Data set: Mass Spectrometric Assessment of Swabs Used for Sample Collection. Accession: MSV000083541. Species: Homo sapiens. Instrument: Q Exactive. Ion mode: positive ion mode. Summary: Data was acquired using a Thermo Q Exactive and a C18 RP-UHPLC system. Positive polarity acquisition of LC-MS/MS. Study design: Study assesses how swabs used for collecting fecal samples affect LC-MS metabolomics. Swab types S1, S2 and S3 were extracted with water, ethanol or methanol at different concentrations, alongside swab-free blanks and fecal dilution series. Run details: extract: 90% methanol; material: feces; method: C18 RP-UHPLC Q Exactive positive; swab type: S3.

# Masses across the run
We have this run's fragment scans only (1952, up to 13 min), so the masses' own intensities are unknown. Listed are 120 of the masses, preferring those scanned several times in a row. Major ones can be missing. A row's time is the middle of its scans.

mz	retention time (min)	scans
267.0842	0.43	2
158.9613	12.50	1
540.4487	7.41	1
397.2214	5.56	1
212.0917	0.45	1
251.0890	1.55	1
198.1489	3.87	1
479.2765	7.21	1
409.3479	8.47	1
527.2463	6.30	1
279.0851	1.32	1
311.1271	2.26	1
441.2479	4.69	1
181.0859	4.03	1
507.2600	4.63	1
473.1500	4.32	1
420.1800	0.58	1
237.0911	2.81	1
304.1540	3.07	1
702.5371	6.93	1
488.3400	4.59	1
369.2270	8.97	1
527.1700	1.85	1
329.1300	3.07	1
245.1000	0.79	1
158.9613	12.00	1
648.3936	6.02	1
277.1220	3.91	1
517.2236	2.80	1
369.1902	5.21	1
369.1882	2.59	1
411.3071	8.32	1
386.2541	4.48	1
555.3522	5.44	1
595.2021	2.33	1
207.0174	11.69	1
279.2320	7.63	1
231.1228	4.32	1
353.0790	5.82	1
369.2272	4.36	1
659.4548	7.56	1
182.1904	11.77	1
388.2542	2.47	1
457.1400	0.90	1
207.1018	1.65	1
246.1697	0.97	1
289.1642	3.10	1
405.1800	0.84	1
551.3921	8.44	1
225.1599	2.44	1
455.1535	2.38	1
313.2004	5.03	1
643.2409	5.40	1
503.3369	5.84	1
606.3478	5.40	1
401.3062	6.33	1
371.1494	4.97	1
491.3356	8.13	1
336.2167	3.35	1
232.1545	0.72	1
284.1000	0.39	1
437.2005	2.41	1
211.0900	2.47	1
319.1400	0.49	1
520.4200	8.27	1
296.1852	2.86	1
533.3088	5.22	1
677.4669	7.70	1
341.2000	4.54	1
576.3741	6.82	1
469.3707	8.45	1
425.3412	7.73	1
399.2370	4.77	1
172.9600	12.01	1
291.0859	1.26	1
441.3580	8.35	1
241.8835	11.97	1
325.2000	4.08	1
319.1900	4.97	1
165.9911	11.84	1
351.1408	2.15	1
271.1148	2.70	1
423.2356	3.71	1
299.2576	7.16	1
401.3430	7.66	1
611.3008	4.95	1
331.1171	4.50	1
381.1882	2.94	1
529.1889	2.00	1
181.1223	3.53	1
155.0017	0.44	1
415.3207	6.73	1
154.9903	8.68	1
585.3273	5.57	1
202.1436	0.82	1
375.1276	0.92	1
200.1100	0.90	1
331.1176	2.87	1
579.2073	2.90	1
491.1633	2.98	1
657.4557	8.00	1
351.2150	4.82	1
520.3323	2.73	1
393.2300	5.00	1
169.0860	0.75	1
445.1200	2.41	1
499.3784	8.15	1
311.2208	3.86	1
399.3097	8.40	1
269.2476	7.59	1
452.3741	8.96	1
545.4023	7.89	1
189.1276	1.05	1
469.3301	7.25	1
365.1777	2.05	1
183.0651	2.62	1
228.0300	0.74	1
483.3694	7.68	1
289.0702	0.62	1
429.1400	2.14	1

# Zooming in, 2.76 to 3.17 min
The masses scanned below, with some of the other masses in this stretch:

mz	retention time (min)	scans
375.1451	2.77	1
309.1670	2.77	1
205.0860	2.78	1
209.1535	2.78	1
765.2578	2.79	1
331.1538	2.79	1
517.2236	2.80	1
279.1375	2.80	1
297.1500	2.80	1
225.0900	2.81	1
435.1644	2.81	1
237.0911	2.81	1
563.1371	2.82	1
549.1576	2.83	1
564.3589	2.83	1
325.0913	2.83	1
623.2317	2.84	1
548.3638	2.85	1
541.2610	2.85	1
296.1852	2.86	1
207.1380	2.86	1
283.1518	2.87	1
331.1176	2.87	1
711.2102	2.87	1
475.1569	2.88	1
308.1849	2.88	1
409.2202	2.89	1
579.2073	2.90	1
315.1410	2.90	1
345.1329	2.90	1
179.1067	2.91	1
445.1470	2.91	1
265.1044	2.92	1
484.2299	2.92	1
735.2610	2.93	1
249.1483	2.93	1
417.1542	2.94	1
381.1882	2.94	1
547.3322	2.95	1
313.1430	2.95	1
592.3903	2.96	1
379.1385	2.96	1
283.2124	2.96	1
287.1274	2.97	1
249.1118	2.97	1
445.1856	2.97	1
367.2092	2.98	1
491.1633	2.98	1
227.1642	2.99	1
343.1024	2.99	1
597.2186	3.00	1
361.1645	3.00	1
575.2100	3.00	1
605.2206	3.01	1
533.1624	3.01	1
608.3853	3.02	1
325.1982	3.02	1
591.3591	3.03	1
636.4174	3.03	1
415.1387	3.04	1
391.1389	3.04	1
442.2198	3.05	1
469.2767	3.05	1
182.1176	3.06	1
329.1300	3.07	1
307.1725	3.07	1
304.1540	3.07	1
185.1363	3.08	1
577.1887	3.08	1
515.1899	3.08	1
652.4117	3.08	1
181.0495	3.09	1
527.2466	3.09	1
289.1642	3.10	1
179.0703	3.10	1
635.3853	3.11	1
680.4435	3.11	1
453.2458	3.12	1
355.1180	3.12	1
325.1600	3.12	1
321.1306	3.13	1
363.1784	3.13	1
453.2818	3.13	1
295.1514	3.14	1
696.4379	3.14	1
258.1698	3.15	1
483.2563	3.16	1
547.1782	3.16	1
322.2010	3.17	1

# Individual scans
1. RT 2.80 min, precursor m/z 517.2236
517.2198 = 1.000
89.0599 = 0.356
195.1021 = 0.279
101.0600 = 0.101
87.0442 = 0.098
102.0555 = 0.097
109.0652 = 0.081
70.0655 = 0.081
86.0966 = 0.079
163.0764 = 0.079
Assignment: Small ions: 109.0652 C7H9O+, 102.0555 C4H8NO2+, 101.0600 C5H9O2+, 89.0599 C4H9O2+, 87.0442 C4H7O2+. Possible markers: 89.0599 (polyethylene glycol unit).

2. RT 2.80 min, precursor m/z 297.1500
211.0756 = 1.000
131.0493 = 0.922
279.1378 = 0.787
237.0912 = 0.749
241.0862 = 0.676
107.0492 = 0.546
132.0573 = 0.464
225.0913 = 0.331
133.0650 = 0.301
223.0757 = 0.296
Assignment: Small ions: 107.0492 C7H7O+.

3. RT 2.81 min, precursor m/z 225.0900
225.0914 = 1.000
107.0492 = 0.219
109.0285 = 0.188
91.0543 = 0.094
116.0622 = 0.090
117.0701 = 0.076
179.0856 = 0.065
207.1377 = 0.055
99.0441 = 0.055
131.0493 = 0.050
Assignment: Precursor loses CH2O2 to 179.0856. Ion C15H13O2+, likely [M+H]+ of C15H12O2; structure open.

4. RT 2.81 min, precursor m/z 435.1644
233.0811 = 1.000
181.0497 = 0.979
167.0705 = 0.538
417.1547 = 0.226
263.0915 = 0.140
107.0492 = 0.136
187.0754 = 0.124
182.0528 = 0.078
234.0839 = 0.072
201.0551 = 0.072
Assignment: Precursor loses H2O to 417.1547. Tentatively Ciwujiatone, COc1cc(C(=O)C2COC(c3cc(OC)c(O)c(OC)c3)C2CO)cc(OC)c1O or a related isomer (C22H26O9, [M+H]+). Class: Furanoid lignans.
Possible structures for C22H26O9 [M+H]+ (probability):
  Ciwujiatone, COc1cc(C(=O)C2COC(c3cc(OC)c(O)c(OC)c3)C2CO)cc(OC)c1O: 0.27
  COc1cc(C2OCC3C2COC3(O)c2cc(OC)c(O)c(OC)c2)cc(OC)c1O (in silico): 0.03
  none of these: 0.70

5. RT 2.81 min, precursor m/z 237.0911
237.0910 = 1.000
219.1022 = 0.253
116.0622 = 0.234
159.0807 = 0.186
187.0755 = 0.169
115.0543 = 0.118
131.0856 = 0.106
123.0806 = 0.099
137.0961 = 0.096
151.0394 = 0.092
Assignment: Tentative composition C16H13O2+.

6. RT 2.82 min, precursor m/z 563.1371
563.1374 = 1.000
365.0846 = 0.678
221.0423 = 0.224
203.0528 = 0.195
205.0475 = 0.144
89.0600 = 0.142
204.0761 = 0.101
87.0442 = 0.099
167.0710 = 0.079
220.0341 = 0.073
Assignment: Tentatively COc1cc(C(=O)OCC2OC(Oc3c(OC)cc(C(=O)O)cc3OC)C(O)C(O)C2O)cc(OC)c1O or a related isomer (C24H28O14, [M+Na]+).
Possible structures for C24H28O14 [M+Na]+ (probability):
  COc1cc(C(=O)OCC2OC(Oc3c(OC)cc(C(=O)O)cc3OC)C(O)C(O)C2O)cc(OC)c1O: 0.21
  COc1cc(C(=O)OCC2OC(OC(=O)c3cc(OC)c(O)c(OC)c3)C(O)C(O)C2O)cc(OC)c1O: 0.05
  none of these: 0.74

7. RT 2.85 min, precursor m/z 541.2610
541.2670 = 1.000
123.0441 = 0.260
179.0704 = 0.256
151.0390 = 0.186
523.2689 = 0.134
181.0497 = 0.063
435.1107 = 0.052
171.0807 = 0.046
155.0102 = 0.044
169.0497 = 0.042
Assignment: Small ions: 123.0441 C7H7O2+. Ranked ion formulas (unconfirmed): C25H42NaO11+ 0.12.

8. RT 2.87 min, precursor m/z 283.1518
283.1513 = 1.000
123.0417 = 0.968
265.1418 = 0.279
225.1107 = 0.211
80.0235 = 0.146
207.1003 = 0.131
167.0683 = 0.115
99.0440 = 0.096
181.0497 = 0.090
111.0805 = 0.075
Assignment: Precursor loses H2O to 265.1418. Tentative composition C13H24NaO5+. This spectrum alone may not be enough to confirm it.

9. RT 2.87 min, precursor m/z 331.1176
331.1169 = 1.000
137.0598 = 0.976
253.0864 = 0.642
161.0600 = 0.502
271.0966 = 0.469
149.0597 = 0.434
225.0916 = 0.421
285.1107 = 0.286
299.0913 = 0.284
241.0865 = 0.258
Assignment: Precursor loses CH4O to 299.0913, C2H4O2 to 271.0966. Tentatively Ficusal, COc1cc(C2Oc3c(OC)cc(C=O)cc3C2CO)ccc1O or a related isomer (C18H18O6, [M+H]+).
Possible structures for C18H18O6 [M+H]+ (probability):
  Ficusal, COc1cc(C2Oc3c(OC)cc(C=O)cc3C2CO)ccc1O: 0.34
  COc1cc(O)cc(C2Oc3c(OC)cc(C=O)cc3C2CO)c1: 0.10
  none of these: 0.56

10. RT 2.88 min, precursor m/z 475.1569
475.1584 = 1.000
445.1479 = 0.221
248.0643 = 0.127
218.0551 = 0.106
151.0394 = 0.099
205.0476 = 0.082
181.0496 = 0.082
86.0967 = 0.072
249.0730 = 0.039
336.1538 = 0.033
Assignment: Precursor loses CH2O to 445.1479. Small ions: 86.0967 C5H12N+. Possible markers: 86.0967 (leucine or isoleucine immonium).

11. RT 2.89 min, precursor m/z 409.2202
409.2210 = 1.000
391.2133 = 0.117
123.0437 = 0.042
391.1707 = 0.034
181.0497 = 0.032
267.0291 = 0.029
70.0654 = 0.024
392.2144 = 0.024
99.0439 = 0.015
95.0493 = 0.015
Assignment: Small ions: 99.0439 C5H7O2+, 95.0493 C6H7O+, 70.0654 C4H8N+. Possible markers: 70.0654 (proline immonium).

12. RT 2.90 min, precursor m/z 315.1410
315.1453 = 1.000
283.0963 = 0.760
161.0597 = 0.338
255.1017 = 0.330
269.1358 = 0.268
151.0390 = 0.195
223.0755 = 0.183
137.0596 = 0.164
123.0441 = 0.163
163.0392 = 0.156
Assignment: Precursor loses CH2O2 to 269.1358. Small ions: 123.0441 C7H7O2+.

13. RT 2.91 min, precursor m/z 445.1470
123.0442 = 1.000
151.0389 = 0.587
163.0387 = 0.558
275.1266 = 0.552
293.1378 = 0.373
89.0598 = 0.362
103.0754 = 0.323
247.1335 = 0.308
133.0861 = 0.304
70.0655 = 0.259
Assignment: Small ions: 123.0442 C7H7O2+, 103.0754 C5H11O2+, 89.0598 C4H9O2+, 70.0655 C4H8N+. Possible markers: 89.0598 (polyethylene glycol unit), 70.0655 (proline immonium).

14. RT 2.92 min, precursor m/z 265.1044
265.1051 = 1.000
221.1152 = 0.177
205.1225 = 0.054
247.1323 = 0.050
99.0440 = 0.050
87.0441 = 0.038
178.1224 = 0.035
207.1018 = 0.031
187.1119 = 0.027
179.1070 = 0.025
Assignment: Precursor loses CO2 to 221.1152. Tentative composition C12H18NaO5+.

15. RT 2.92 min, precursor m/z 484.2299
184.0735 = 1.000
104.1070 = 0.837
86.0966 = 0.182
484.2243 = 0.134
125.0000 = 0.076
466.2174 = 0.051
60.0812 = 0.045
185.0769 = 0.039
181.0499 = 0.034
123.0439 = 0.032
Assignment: Ion C20H39NO10P+, likely [M+H]+ of C20H38NO10P; structure open. Class: Glycerophospholipids.
Possible structures for C20H38NO10P [M+H]+ (probability):
  CCCCCC(=O)OCC(COP(=O)([O-])OCC[N+](C)(C)C)OC(=O)CCCCC(=O)O (in silico): 0.04
  CCCCCCC(=O)OCC(COP(=O)([O-])OCC[N+](C)(C)C)OC(=O)CCCC(=O)O (in silico): 0.04
  CCCCCC(=O)OC(COC(=O)CCCCC(=O)O)COP(=O)([O-])OCC[N+](C)(C)C (in silico): 0.03
  none of these: 0.89

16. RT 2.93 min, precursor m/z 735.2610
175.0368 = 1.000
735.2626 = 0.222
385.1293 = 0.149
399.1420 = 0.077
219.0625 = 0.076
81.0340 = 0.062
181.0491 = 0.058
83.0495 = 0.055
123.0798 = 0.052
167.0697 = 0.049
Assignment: Tentative composition C37H44NaO14+.
Possible structures for C37H44O14 [M+Na]+ (probability):
  COc1cc(C(O)C(CO)Oc2ccc(C(O)C(CO)Oc3ccc(C(O)C(CO)c4ccc(O)c(OC)c4)cc3OC)cc2OC)ccc1O: 0.12
  none of these: 0.88

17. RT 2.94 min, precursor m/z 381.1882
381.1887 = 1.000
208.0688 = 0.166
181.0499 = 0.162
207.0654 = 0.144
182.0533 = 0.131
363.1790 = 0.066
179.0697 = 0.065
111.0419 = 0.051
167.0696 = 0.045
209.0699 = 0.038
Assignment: Precursor loses H2O to 363.1790.

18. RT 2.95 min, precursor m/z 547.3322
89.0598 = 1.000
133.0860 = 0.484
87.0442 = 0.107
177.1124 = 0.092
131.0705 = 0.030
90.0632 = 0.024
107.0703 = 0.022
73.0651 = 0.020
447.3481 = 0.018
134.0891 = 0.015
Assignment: Likely dodecaethylene glycol, OCCOCCOCCOCCOCCOCCOCCOCCOCCOCCOCCOCCO or a close isomer (C24H50O13, [M+H]+). Class: Organooxygen compounds.
Possible structures for C24H50O13 [M+H]+ (probability):
  dodecaethylene glycol, OCCOCCOCCOCCOCCOCCOCCOCCOCCOCCOCCOCCO: 0.42
  none of these: 0.58

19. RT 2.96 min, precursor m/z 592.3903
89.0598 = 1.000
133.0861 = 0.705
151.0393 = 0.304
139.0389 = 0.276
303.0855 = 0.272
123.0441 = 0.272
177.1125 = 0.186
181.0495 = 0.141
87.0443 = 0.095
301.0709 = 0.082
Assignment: Ion C26H58NO13+, likely [M+NH4]+ of C26H54O13; structure open. Class: Organooxygen compounds. This scan alone may not settle the call.
Possible structures for C26H54O13 [M+NH4]+ (probability):
  CCOCCOCCOCCOCCOCCOCCOCCOCCOCCOCCOCCOCCO: 0.13
  OCCOCCOCCOCCOCCOCCCCOCCOCCOCCOCCOCCOCCO: 0.07
  none of these: 0.80

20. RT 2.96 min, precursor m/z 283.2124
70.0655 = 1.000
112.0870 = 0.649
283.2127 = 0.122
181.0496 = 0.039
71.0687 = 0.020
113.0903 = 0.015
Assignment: Small ions: 112.0870 C5H10N3+, 70.0655 C4H8N+. Possible markers: 70.0655 (proline immonium). Ranked ion formulas (unconfirmed): C14H27N4O2+ 0.50.

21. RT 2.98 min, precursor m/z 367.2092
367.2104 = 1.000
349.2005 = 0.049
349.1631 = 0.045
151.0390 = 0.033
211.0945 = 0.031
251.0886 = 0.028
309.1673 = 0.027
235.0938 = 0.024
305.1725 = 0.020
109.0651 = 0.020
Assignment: Tentative composition C18H32NaO6+.

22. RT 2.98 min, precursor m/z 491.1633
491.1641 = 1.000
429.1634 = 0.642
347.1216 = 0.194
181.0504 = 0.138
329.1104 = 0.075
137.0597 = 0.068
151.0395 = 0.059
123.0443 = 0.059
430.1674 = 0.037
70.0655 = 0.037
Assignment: Precursor loses C6H10O5 to 329.1104. Small ions: 123.0443 C7H7O2+, 70.0655 C4H8N+.

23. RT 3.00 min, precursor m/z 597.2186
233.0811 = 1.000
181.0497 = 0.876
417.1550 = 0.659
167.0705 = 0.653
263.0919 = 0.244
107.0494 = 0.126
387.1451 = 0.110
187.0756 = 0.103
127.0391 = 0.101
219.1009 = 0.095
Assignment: Precursor loses C6H12O6 to 417.1550. Tentatively COc1cc(C(=O)C2COC(c3cc(OC)c(OC4OC(CO)C(O)C(O)C4O)c(OC)c3)C2CO)cc(OC)c1O or a related isomer (C28H36O14, [M+H]+). Class: Lignan glycosides.

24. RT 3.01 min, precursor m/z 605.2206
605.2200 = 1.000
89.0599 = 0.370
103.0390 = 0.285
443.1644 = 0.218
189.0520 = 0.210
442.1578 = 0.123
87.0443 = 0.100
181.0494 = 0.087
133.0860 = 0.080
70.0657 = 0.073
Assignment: Small ions: 103.0390 C4H7O3+, 89.0599 C4H9O2+, 87.0443 C4H7O2+, 70.0657 C4H8N+. Possible markers: 89.0599 (polyethylene glycol unit), 70.0657 (proline immonium).

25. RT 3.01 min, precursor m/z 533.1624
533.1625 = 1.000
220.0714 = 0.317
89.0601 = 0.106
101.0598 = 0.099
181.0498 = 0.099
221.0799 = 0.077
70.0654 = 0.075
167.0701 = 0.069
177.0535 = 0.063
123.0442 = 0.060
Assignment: Small ions: 123.0442 C7H7O2+, 101.0598 C5H9O2+, 89.0601 C4H9O2+, 70.0654 C4H8N+. Possible markers: 89.0601 (polyethylene glycol unit), 70.0654 (proline immonium).

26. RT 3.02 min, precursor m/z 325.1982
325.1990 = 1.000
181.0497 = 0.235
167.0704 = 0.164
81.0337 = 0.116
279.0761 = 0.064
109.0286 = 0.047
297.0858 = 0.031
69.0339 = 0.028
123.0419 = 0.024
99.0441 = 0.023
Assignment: Small ions: 109.0286 C6H5O2+, 99.0441 C5H7O2+, 81.0337 C5H5O+, 69.0339 C4H5O+.

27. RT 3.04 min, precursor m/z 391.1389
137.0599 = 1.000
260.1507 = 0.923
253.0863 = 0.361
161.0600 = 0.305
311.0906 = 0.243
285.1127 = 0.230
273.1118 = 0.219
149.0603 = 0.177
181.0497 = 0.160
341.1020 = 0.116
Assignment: Ion C20H23O8+, likely [M+H]+ of C20H22O8; structure open.

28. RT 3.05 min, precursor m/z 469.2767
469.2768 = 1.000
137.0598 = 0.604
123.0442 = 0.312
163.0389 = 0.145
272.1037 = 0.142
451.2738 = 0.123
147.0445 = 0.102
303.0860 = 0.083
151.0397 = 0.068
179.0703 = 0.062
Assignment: Small ions: 123.0442 C7H7O2+. Ranked ion formulas (unconfirmed): C23H42NaO8+ 0.12.

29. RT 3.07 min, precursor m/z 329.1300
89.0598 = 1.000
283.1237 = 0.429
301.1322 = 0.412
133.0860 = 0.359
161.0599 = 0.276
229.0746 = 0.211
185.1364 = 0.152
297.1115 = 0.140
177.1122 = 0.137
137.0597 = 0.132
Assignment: Small ions: 89.0598 C4H9O2+. Possible markers: 89.0598 (polyethylene glycol unit).

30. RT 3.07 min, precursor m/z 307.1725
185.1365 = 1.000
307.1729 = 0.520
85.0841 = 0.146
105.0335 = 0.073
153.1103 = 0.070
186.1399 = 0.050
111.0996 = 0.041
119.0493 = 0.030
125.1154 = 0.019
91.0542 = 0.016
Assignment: Ranked ion formulas (unconfirmed): C18H27O2S+ 0.57. Top candidate: [M+H]+ of C18H26O2S.

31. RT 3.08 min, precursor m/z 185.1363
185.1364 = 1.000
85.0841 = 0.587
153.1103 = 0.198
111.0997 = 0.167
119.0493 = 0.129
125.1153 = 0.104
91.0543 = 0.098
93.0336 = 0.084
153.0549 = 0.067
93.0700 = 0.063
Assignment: Precursor loses CH4O to 153.1103, C2H4O2 to 125.1153.

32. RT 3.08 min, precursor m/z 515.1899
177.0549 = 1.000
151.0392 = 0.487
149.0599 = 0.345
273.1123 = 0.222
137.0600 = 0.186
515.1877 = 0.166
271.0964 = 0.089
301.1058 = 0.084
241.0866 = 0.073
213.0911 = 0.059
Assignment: Ion C27H31O10+, likely [M+H]+ of C27H30O10; structure open.
Possible structures for C27H30O10 [M+H]+ (probability):
  COc1cc(C(CO)C(=O)c2ccc(OC(CO)C(O)c3ccc(O)c(OC)c3)c(OC)c2)ccc1O: 0.34
  none of these: 0.66

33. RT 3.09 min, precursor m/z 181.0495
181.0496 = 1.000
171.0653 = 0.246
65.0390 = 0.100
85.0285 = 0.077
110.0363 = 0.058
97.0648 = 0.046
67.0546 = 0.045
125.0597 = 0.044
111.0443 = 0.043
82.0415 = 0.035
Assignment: [M+H-H2O]+ of C9H10O5; best candidate, uncertain: Syringic acid, COc1cc(C(=O)O)cc(OC)c1O.
Possible structures for C9H10O5 [M+H-H2O]+ (probability):
  Syringic acid, COc1cc(C(=O)O)cc(OC)c1O: 0.56
  3-Hydroxy-4,5-dimethoxybenzoic acid, COc1cc(C(=O)O)cc(O)c1OC: 0.05
  none of these: 0.39

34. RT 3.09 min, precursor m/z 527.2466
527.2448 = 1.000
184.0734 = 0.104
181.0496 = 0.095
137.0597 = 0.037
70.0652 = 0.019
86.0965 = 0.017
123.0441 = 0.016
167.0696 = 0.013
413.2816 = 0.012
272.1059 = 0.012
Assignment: Small ions: 123.0441 C7H7O2+, 86.0965 C5H12N+, 70.0652 C4H8N+. Possible markers: 70.0652 (proline immonium).

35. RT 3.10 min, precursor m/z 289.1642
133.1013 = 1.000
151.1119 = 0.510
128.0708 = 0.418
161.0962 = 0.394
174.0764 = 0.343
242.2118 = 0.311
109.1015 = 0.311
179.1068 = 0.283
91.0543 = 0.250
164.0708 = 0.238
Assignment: Precursor loses C6H12O6 to 109.1015. Ion C14H25O6+, likely [M+H]+ of C14H24O6; structure open.

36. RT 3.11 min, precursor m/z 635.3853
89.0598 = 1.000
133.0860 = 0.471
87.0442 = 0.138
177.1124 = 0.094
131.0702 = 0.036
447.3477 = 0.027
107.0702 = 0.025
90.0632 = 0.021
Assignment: Likely HO-PEG14-OH, OCCOCCOCCOCCOCCOCCOCCOCCOCCOCCOCCOCCOCCOCCO or a close isomer (C28H58O15, [M+H]+). Class: Organooxygen compounds.
Possible structures for C28H58O15 [M+H]+ (probability):
  HO-PEG14-OH, OCCOCCOCCOCCOCCOCCOCCOCCOCCOCCOCCOCCOCCOCCO: 0.42
  none of these: 0.58

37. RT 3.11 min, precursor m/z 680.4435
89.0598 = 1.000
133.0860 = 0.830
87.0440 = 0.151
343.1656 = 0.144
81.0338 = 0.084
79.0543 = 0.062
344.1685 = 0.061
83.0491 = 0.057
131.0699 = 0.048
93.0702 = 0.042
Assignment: Tentatively OCCOCCOCCOCCOCCOCCOCCCCOCCOCCOCCOCCOCCOCCOCCO or a related isomer (C30H62O15, [M+NH4]+). Class: Organooxygen compounds. This scan alone may not settle the call.

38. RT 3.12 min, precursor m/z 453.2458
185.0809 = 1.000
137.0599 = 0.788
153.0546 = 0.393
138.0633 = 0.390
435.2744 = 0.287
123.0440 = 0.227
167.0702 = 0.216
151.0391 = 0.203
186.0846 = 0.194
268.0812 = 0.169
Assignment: Small ions: 153.0546 C8H9O3+, 123.0440 C7H7O2+.

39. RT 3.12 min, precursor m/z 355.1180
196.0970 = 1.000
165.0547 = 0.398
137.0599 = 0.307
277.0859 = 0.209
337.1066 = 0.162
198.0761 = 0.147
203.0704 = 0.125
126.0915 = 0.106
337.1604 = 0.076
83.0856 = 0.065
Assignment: Elutes with scan 27, and together they fit one molecule, C20H22O8, as [M+H]+ there and [M+H-2H2O]+ here. So this ion is probably C20H19O6+.

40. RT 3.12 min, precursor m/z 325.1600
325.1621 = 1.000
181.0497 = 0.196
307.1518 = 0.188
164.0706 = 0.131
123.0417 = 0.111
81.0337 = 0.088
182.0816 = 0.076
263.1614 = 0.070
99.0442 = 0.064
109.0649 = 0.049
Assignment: Small ions: 109.0649 C7H9O+, 99.0442 C5H7O2+, 81.0337 C5H5O+.

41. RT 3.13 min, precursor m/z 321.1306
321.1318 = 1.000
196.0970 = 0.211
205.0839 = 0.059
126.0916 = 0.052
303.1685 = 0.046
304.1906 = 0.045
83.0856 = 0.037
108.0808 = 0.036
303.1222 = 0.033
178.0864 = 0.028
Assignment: Composition C15H22NaO6+; not identified further. This scan alone may not settle the call.

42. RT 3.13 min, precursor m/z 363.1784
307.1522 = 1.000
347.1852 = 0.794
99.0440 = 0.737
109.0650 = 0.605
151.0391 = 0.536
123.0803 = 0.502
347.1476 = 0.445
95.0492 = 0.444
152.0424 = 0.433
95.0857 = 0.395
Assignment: Small ions: 123.0803 C8H11O+, 109.0650 C7H9O+, 99.0440 C5H7O2+, 95.0857 C7H11+, 95.0492 C6H7O+.

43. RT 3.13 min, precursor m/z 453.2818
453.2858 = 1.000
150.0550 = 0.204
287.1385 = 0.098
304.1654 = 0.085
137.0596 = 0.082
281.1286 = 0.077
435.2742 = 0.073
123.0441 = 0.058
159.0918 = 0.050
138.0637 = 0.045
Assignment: Small ions: 159.0918 C10H11N2+, 123.0441 C7H7O2+. Possible markers: 159.0918 (tryptophan immonium).

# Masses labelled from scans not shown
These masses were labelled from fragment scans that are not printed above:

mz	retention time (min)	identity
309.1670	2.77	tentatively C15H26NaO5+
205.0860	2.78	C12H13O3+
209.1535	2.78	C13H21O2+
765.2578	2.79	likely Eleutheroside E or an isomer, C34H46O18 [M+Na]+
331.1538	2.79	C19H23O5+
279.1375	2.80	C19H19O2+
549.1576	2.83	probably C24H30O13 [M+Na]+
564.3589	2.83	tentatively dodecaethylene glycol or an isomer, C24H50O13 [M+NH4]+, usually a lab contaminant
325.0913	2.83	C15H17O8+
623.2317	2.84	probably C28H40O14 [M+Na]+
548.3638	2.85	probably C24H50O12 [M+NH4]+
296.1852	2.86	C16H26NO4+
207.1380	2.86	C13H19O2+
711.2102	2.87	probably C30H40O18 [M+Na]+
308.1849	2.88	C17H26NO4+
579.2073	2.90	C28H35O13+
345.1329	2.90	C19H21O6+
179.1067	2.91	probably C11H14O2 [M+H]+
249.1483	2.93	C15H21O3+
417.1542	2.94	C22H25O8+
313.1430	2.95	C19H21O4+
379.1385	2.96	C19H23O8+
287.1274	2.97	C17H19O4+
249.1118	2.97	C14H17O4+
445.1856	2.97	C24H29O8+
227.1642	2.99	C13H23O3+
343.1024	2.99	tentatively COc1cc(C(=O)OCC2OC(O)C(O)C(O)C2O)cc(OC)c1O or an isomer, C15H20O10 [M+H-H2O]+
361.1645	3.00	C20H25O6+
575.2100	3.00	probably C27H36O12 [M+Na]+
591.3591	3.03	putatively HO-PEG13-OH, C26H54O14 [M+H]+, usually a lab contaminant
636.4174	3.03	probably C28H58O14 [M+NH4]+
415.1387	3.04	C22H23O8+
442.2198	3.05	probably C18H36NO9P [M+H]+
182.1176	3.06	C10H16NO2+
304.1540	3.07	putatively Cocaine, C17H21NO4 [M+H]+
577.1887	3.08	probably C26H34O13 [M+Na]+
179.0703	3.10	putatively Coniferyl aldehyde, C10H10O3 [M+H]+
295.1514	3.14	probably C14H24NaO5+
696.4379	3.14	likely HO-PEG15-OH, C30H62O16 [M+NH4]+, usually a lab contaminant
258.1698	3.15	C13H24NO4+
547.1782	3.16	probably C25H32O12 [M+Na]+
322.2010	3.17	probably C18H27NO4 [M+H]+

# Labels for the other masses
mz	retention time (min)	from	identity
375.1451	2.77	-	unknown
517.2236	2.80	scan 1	unknown
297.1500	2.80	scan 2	unknown
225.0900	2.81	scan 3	probably C15H12O2 [M+H]+
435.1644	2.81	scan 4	tentatively Ciwujiatone or an isomer, C22H26O9 [M+H]+
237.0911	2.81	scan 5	tentatively C16H13O2+
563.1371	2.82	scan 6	tentatively COc1cc(C(=O)OCC2OC(Oc3c(OC)cc(C(=O)O)cc3OC)C(O)C(O)C2O)cc(OC)c1O or an isomer, C24H28O14 [M+Na]+
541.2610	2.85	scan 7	unknown
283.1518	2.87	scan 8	tentatively C13H24NaO5+
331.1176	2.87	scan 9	tentatively Ficusal or an isomer, C18H18O6 [M+H]+
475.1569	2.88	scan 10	unknown
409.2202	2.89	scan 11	unknown
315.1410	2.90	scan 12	unknown
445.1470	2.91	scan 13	unknown
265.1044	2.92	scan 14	tentatively C12H18NaO5+
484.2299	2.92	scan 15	probably C20H38NO10P [M+H]+
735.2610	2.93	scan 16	tentatively C37H44NaO14+
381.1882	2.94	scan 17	unknown
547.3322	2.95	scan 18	likely dodecaethylene glycol or an isomer, C24H50O13 [M+H]+, usually a lab contaminant
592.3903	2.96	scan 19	probably C26H54O13 [M+NH4]+
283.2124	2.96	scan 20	unknown
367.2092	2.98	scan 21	tentatively C18H32NaO6+
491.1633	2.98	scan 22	unknown
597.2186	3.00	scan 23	tentatively COc1cc(C(=O)C2COC(c3cc(OC)c(OC4OC(CO)C(O)C(O)C4O)c(OC)c3)C2CO)cc(OC)c1O or an isomer, C28H36O14 [M+H]+
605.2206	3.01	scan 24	unknown
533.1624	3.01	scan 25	unknown
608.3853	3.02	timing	probably [M+NH4]+ of the molecule that gives 591.3591 (putatively HO-PEG13-OH), usually a lab contaminant
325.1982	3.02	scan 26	unknown
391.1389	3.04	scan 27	probably C20H22O8 [M+H]+
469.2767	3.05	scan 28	unknown
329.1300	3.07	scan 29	unknown
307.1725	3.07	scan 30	unknown
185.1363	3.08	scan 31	unknown
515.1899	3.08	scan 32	probably C27H30O10 [M+H]+
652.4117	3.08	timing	probably [M+NH4]+ of the molecule that gives 635.3853 (likely HO-PEG14-OH or an isomer), usually a lab contaminant
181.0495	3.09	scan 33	tentatively Syringic acid, C9H10O5 [M+H-H2O]+
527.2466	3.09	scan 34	unknown
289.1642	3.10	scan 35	probably C14H24O6 [M+H]+
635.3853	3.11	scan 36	likely HO-PEG14-OH or an isomer, C28H58O15 [M+H]+, usually a lab contaminant
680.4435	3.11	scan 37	tentatively OCCOCCOCCOCCOCCOCCOCCCCOCCOCCOCCOCCOCCOCCOCCO or an isomer, C30H62O15 [M+NH4]+, usually a lab contaminant
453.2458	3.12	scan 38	unknown
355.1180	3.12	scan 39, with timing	probably [M+H-2H2O]+ of the molecule that gives 391.1389 (C20H22O8)
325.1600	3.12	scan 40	unknown
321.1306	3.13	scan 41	probably C15H22NaO6+
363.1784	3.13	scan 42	unknown
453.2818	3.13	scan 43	unknown
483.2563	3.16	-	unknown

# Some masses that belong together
- At 3.03 min, 2 masses probably come from one molecule, putatively HO-PEG13-OH (C26H54O14), usually a lab contaminant: 591.3591 [M+H]+ and 608.3853 [M+NH4]+.
- At 3.04 min, 2 masses probably come from one molecule, C20H22O8: 391.1389 [M+H]+ and 355.1180 [M+H-2H2O]+.
- At 3.11 min, 2 masses probably come from one molecule, likely HO-PEG14-OH or an isomer (C28H58O15), usually a lab contaminant: 635.3853 [M+H]+ and 652.4117 [M+NH4]+.